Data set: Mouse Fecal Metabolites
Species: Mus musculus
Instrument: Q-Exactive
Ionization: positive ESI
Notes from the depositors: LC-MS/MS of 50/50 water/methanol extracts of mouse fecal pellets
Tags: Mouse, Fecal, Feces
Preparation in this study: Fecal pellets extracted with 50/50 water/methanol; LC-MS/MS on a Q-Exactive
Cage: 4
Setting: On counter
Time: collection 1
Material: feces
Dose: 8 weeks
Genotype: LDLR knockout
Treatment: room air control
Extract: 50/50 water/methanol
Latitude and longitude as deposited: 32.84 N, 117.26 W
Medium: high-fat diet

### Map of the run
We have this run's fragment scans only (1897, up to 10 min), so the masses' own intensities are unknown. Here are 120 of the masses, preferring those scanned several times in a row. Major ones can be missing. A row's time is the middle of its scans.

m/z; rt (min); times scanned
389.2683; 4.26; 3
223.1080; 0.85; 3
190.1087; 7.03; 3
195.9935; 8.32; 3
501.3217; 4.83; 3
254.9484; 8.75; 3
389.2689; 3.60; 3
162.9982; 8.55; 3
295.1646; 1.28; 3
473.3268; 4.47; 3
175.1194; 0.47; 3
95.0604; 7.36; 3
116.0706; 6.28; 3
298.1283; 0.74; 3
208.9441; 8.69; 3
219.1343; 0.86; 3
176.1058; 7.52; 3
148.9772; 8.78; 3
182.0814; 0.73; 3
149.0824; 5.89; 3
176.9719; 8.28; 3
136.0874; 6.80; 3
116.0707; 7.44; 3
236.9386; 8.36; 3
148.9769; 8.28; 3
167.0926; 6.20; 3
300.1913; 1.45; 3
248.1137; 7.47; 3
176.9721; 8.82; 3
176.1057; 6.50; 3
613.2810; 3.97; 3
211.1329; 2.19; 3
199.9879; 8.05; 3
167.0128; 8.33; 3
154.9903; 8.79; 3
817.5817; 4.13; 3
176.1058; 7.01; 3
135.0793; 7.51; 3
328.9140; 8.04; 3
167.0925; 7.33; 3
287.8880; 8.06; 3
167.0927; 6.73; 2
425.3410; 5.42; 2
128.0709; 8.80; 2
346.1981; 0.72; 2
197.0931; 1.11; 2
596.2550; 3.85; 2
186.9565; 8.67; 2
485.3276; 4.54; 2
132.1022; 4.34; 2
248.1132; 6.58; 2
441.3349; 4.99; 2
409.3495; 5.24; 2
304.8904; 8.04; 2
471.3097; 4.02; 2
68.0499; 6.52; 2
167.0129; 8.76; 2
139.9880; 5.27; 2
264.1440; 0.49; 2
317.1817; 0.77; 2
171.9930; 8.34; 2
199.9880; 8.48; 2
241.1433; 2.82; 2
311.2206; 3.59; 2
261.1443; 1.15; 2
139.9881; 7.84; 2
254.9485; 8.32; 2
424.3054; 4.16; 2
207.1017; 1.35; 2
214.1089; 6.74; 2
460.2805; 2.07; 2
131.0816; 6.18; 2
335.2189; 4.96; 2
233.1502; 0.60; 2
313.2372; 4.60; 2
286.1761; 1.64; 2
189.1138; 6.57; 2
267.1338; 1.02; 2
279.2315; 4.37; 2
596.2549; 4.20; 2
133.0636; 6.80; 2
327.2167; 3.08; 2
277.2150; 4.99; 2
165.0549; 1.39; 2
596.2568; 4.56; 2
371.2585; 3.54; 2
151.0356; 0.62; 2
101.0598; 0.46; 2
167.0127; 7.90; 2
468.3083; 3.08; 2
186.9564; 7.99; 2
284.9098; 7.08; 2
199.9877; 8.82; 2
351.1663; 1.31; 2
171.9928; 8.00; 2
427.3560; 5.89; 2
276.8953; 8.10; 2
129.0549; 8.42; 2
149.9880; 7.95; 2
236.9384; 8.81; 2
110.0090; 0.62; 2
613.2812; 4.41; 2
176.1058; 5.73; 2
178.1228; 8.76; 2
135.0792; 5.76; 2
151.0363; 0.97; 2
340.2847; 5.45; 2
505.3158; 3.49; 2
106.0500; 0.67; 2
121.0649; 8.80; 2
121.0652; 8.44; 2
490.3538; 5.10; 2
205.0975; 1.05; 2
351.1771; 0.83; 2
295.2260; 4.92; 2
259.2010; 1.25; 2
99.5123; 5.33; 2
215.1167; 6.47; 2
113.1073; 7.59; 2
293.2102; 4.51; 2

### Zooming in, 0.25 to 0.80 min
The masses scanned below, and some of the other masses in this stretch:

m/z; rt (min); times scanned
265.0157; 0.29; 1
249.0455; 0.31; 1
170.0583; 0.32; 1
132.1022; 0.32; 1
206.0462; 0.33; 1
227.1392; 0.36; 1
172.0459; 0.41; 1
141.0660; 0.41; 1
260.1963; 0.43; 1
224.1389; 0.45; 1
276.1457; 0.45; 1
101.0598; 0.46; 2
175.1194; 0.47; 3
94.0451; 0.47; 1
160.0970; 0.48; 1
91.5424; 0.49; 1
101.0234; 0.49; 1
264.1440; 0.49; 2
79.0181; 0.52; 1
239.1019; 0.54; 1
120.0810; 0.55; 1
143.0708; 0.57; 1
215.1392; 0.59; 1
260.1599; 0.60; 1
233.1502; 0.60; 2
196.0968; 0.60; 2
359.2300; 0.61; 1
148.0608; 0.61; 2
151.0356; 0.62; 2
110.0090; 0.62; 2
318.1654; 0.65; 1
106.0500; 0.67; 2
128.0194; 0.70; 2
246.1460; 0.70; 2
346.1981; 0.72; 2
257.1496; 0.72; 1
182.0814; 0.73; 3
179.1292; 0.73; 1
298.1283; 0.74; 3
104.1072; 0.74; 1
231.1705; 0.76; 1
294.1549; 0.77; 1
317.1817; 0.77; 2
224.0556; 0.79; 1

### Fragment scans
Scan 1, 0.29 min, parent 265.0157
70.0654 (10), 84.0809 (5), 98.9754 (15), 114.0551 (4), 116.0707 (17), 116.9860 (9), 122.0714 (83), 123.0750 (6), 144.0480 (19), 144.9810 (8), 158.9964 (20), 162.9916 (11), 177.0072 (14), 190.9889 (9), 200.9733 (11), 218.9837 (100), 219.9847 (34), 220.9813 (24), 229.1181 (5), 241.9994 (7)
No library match. No confident formula.

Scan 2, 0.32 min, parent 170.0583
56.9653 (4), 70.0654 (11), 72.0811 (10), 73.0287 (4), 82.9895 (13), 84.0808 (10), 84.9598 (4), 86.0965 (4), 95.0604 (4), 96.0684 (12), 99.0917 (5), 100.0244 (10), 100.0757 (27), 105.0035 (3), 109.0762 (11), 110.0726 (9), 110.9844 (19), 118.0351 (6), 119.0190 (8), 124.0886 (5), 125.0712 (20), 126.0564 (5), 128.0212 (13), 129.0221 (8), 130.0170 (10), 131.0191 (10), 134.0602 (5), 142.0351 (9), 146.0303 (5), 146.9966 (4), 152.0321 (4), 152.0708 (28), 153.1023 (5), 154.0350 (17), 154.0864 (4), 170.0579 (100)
Best ion formula, uncertain: C6H13KNO2+. This ion alone may not settle the call.

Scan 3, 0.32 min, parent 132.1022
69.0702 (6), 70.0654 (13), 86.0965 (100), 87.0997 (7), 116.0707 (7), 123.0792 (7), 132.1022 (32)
Tentatively Leucine, CC(C)CC(N)C(=O)O or a related isomer (C6H13NO2, [M+H]+). (p = 0.66).
Fragment ions:
  132.1022 C6H14NO2+ (precursor)
  116.0707 C5H10NO2+ (CH4 lost)
  86.0965 C5H12N+ (CH2O2 lost)
  70.0654 C4H8N+ (C2H6O2 lost)
  69.0702 C5H9+ (CH5NO2 lost)

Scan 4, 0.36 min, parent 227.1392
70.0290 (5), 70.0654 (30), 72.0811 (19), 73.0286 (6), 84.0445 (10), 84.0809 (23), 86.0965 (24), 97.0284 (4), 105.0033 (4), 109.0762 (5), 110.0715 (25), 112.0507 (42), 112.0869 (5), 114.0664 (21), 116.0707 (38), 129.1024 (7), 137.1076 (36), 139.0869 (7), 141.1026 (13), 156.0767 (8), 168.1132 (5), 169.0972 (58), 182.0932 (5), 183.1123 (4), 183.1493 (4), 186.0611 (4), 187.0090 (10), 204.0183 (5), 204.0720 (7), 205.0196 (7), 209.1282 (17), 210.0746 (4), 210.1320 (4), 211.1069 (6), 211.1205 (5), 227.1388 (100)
Best ion formula, uncertain: C11H19N2O3+. This ion alone may not settle the call. (p = 0.71).
Fragment ions:
  227.1388 C11H19N2O3+ (precursor)
  211.1069 C10H15N2O3+ (CH4 lost)
  209.1282 C11H17N2O2+ (H2O lost)
  183.1493 C10H19N2O+ (CO2 lost)
  183.1123 C9H15N2O2+ (C2H4O lost)
  169.0972 C8H13N2O2+ (C3H6O lost)
  141.1026 C7H13N2O+ (C4H6O2 lost)
  139.0869 C7H11N2O+ (C4H8O2 lost)
  137.1076 C8H13N2+ (C3H6O3 lost)
  129.1024 C6H13N2O+ (C5H6O2 lost)
  116.0707 C5H10NO2+
  109.0762 C6H9N2+
  97.0284 C5H5O2+
  86.0965 C5H12N+
  84.0809 C5H10N+
  84.0445 C4H6NO+
  73.0286 C3H5O2+
  72.0811 C4H10N+
  70.0654 C4H8N+
  70.0290 C3H4NO+

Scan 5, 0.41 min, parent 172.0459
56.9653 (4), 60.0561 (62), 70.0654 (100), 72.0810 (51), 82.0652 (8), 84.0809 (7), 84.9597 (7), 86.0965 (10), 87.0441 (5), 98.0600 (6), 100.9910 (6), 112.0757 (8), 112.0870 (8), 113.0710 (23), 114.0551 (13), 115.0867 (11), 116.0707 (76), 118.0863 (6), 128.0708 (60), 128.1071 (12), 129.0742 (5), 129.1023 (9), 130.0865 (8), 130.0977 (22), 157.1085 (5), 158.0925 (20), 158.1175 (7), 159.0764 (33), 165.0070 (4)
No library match. No confident formula.

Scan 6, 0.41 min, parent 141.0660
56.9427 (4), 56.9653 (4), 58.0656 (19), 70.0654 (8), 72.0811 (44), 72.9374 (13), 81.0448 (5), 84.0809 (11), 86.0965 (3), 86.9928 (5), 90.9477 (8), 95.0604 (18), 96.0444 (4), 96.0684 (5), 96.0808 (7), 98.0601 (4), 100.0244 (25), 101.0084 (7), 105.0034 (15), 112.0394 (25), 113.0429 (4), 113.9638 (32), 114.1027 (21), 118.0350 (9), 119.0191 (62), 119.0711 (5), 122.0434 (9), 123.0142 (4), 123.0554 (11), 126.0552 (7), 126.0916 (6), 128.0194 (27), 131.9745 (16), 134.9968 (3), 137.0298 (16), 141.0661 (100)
Ion C6H9N2O2+, likely [M+H]+ of C6H8N2O2; structure open. Some main peaks are unassigned, so the spectrum may be mixed.

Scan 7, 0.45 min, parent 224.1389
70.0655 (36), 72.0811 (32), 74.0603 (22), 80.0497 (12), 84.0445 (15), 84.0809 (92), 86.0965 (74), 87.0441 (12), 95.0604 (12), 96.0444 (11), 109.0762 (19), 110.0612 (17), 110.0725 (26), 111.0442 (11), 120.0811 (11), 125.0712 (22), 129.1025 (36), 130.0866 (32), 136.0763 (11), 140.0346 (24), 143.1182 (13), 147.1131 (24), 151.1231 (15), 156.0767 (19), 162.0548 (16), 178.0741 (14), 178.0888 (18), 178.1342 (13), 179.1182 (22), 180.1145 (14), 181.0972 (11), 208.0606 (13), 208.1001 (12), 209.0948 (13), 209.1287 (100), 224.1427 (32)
Best ion formula, uncertain: C11H18N3O2+. (p = 0.79).
Fragment ions:
  181.0972 C9H13N2O2+ (C2H5N lost)
  179.1182 C10H15N2O+ (CH3NO lost)
  178.1342 C10H16N3+ (CH2O2 lost)
  156.0767 C6H10N3O2+ (C5H8 lost)
  151.1231 C9H15N2+ (C2H3NO2 lost)
  147.1131 C6H15N2O2+ (C5H3N lost)
  143.1182 C7H15N2O+ (C4H3NO lost)
  136.0763 C8H10NO+ (C3H8N2O lost)
  130.0866 C6H12NO2+ (C5H6N2 lost)
  129.1025 C6H13N2O+ (C5H5NO lost)
  125.0712 C6H9N2O+ (C5H9NO lost)
  120.0811 C8H10N+
  111.0442 C6H7O2+
  110.0612 C6H8NO+
  109.0762 C6H9N2+
  96.0444 C5H6NO+
  95.0604 C5H7N2+
  87.0441 C4H7O2+
  86.0965 C5H12N+
  84.0809 C5H10N+
  84.0445 C4H6NO+
  80.0497 C5H6N+
  74.0603 C3H8NO+
  72.0811 C4H10N+
  70.0655 C4H8N+

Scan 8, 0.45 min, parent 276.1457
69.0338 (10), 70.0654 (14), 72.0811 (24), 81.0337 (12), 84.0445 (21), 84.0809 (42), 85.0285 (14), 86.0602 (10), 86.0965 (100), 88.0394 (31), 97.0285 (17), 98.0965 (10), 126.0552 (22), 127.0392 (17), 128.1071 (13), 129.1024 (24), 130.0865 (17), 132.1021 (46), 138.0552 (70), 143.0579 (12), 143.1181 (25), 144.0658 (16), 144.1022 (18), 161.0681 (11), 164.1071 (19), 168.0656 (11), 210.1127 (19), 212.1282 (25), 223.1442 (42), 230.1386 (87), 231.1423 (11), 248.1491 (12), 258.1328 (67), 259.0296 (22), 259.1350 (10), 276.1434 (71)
Best ion formula, uncertain: C12H22NO6+. A better scan would help confirm this. (p = 0.77).
Fragment ions:
  276.1434 C12H22NO6+ (precursor)
  258.1328 C12H20NO5+ (H2O lost)
  248.1491 C11H22NO5+ (CO lost)
  230.1386 C11H20NO4+ (CH2O2 lost)
  212.1282 C11H18NO3+ (CH2O2 + H2O lost)
  210.1127 C11H16NO3+
  164.1071 C10H14NO+
  144.1022 C7H14NO2+
  144.0658 C6H10NO3+
  138.0552 C7H8NO2+
  132.1021 C6H14NO2+
  130.0865 C6H12NO2+
  128.1071 C7H14NO+
  127.0392 C6H7O3+
  126.0552 C6H8NO2+
  98.0965 C6H12N+
  97.0285 C5H5O2+
  88.0394 C3H6NO2+
  86.0965 C5H12N+
  86.0602 C4H8NO+
  85.0285 C4H5O2+
  84.0809 C5H10N+
  84.0445 C4H6NO+
  81.0337 C5H5O+
  72.0811 C4H10N+
  70.0654 C4H8N+
  69.0338 C4H5O+

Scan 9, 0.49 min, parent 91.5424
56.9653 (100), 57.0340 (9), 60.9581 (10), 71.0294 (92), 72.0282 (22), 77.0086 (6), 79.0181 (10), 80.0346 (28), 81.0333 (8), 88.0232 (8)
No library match. No confident formula.

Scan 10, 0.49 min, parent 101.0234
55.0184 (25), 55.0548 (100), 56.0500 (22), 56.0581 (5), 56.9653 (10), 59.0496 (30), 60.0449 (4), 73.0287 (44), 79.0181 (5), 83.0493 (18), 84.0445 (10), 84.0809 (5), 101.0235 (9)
Best ion formula, uncertain: C4H5O3+. This spectrum alone may not be enough to confirm it. Some main peaks are unassigned, so the spectrum may be mixed.

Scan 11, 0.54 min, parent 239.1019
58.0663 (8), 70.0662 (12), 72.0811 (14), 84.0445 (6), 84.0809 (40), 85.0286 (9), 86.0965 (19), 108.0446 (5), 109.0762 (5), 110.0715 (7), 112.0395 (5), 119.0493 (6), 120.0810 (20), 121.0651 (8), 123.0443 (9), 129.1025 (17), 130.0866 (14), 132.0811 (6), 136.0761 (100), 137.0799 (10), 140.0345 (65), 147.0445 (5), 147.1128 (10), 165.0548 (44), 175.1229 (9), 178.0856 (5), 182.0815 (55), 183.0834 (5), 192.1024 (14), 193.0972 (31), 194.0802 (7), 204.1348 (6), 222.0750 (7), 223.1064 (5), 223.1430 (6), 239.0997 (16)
[M+H]+ of C11H14N2O4; probably Gly-Tyr, NCC(=O)NC(Cc1ccc(O)cc1)C(=O)O or a near isomer. (p = 0.86).
Fragment ions:
  222.0750 C11H12NO4+ (NH3 lost)
  194.0802 C10H12NO3+ (CH3NO lost)
  193.0972 C10H13N2O2+ (CH2O2 lost)
  182.0815 C9H12NO3+ (C2H3NO lost)
  178.0856 C10H12NO2+ (CH3NO2 lost)
  165.0548 C9H9O3+ (C2H6N2O lost)
  147.0445 C9H7O2+ (C2H8N2O2 lost)
  140.0345 C6H6NO3+ (C5H9NO lost)
  136.0761 C8H10NO+
  132.0811 C9H10N+
  130.0866 C6H12NO2+
  123.0443 C7H7O2+
  121.0651 C8H9O+
  120.0810 C8H10N+
  119.0493 C8H7O+
  112.0395 C5H6NO2+
  109.0762 C6H9N2+
  108.0446 C6H6NO+
  86.0965 C5H12N+
  85.0286 C4H5O2+
  84.0809 C5H10N+
  84.0445 C4H6NO+
  72.0811 C4H10N+
  70.0662 C4H8N+
  58.0663 C3H8N+

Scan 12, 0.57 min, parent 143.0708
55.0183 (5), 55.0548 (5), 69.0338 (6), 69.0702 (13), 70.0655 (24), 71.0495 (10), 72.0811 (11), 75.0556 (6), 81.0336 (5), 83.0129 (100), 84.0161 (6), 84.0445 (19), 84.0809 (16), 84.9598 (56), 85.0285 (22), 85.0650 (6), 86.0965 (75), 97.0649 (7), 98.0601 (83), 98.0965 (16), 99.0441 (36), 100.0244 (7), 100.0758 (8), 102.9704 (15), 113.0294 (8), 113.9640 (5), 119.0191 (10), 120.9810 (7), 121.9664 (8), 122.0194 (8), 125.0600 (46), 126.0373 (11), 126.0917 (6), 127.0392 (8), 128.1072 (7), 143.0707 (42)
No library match. No confident formula. Neutral losses: H2O to 125.0600, C2H2O3 to 69.0702. Fragments with one fitting formula: 85.0285 C4H5O2+, 84.0445 C4H6NO+, 83.0129 C4H3O2+, 75.0556 C2H7N2O+, 70.0655 C4H8N+, 69.0702 C5H9+, 55.0548 C4H7+, 55.0183 C3H3O+.

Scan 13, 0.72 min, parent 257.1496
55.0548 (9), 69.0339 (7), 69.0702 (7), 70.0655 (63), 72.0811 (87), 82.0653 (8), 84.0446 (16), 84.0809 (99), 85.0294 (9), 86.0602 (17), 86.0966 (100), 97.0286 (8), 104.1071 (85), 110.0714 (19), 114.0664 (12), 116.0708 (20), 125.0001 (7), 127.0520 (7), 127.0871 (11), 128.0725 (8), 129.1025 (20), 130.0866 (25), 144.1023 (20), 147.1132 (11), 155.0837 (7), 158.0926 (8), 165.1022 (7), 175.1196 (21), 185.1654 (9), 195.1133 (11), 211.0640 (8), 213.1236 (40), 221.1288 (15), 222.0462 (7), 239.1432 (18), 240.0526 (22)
Best ion formula, uncertain: C12H21N2O4+. (p = 0.80).
Fragment ions:
  221.1288 C12H17N2O2+ (2 H2O lost)
  213.1236 C10H17N2O3+ (C2H4O lost)
  195.1133 C10H15N2O2+ (C2H6O2 lost)
  185.1654 C10H21N2O+ (C2O3 lost)
  165.1022 C9H13N2O+ (C3H8O3 lost)
  147.1132 C6H15N2O2+
  144.1023 C7H14NO2+
  130.0866 C6H12NO2+
  129.1025 C6H13N2O+
  127.0871 C6H11N2O+
  116.0708 C5H10NO2+
  104.1071 C5H14NO+
  97.0286 C5H5O2+
  86.0966 C5H12N+
  86.0602 C4H8NO+
  85.0294 C4H5O2+
  84.0809 C5H10N+
  84.0446 C4H6NO+
  82.0653 C5H8N+
  72.0811 C4H10N+
  70.0655 C4H8N+
  69.0702 C5H9+
  69.0339 C4H5O+
  55.0548 C4H7+

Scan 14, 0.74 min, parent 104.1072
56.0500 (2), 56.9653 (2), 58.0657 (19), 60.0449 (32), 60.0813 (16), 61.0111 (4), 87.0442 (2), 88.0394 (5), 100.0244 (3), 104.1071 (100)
[M]+ of C5H14NO, probably Choline, C[N+](C)(C)CCO. (p = 0.84).
Fragment ions:
  104.1071 C5H14NO+ (precursor)
  60.0813 C3H10N+ protonated trimethylamine
  60.0449 C2H6NO+ (C3H8 lost)
  58.0657 C3H8N+ dimethyliminium
  56.0500 C3H6N+
Chance of each structure for C5H14NO [M]+:
  Choline, C[N+](C)(C)CCO 84%
  none of these 16%

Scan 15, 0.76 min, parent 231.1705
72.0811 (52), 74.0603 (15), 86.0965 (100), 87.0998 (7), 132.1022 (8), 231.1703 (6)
Tentatively ValylIsoleucine, CCC(C)C(NC(=O)C(N)C(C)C)C(=O)O or a related isomer (C11H22N2O3, [M+H]+). (p = 0.54).
Fragment ions:
  231.1703 C11H23N2O3+ (precursor)
  132.1022 C6H14NO2+ (C5H9NO lost)
  86.0965 C5H12N+
  74.0603 C3H8NO+
  72.0811 C4H10N+

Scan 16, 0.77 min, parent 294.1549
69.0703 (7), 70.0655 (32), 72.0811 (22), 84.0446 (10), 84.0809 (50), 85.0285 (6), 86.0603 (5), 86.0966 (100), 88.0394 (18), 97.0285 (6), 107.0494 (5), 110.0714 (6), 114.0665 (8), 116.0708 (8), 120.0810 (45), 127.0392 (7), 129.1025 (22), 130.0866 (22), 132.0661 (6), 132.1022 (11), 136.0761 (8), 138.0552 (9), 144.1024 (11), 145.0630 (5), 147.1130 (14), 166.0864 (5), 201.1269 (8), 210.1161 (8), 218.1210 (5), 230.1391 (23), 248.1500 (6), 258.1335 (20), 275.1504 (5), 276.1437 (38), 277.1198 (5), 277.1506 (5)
Ion C12H24NO7+, likely [M+H]+ of C12H23NO7; structure open. (p = 0.90). Class: Carboxylic acids and derivatives.
Fragment ions:
  276.1437 C12H22NO6+ (H2O lost)
  258.1335 C12H20NO5+ (2 H2O lost)
  248.1500 C11H22NO5+ (CH2O2 lost)
  230.1391 C11H20NO4+ (CH2O2 + H2O lost)
  166.0864 C9H12NO2+
  144.1024 C7H14NO2+
  138.0552 C7H8NO2+
  136.0761 C8H10NO+
  132.1022 C6H14NO2+
  132.0661 C5H10NO3+
  130.0866 C6H12NO2+
  127.0392 C6H7O3+
  120.0810 C8H10N+
  116.0708 C5H10NO2+
  107.0494 C7H7O+
  97.0285 C5H5O2+
  88.0394 C3H6NO2+
  86.0966 C5H12N+
  86.0603 C4H8NO+
  85.0285 C4H5O2+
  84.0809 C5H10N+
  84.0446 C4H6NO+
  72.0811 C4H10N+
  70.0655 C4H8N+
  69.0703 C5H9+
Chance of each structure for C12H23NO7 [M+H]+:
  CC(C)CC(NC(C=O)C(O)C(O)C(O)CO)C(=O)O 7%
  CC(C)CC(NCC(=O)C(O)C(O)C(O)CO)C(=O)O 6%
  none of these 87%

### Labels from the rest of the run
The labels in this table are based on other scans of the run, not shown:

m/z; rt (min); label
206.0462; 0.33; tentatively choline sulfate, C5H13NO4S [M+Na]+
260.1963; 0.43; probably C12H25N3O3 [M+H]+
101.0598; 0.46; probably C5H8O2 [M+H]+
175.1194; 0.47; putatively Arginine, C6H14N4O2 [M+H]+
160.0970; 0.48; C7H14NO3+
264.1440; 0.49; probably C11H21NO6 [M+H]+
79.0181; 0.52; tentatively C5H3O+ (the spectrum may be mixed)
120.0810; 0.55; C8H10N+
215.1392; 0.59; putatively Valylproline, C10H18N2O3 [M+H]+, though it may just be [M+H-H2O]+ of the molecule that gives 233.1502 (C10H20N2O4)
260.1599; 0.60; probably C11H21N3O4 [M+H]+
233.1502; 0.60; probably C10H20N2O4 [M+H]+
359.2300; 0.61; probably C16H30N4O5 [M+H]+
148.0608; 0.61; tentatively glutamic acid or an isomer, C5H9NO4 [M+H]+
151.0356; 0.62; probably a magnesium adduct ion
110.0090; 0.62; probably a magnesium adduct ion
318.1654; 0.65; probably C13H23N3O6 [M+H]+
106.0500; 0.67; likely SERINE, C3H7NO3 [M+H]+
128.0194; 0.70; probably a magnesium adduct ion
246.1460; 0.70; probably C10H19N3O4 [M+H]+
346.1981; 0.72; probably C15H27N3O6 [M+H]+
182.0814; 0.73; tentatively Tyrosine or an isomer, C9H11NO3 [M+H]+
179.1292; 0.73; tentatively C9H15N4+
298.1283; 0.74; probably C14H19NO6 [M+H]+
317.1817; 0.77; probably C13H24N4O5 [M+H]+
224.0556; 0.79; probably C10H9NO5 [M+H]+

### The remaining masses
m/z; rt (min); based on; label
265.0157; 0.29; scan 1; unknown
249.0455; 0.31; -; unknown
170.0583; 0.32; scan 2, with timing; probably [M+K]+ of the molecule that gives 132.1022 (tentatively Leucine or an isomer)
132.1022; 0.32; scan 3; tentatively Leucine or an isomer, C6H13NO2 [M+H]+
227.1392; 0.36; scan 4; tentatively C11H19N2O3+
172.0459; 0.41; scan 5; unknown
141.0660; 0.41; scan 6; probably C6H8N2O2 [M+H]+ (the spectrum may be mixed)
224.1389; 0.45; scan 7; tentatively C11H18N3O2+
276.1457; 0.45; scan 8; tentatively C12H22NO6+
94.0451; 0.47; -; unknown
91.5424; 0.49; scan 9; unknown
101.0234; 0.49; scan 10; tentatively C4H5O3+ (the spectrum may be mixed)
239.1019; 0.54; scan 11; likely Gly-Tyr or an isomer, C11H14N2O4 [M+H]+
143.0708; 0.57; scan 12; unknown
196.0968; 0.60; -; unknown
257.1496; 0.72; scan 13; tentatively C12H21N2O4+
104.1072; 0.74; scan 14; likely Choline, C5H14NO [M]+
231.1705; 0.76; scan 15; tentatively ValylIsoleucine or an isomer, C11H22N2O3 [M+H]+
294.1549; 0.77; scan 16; probably C12H23NO7 [M+H]+

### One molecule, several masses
- At 0.32 min, 2 masses probably come from one molecule, tentatively Leucine or an isomer (C6H13NO2): 132.1022 [M+H]+ and 170.0583 [M+K]+.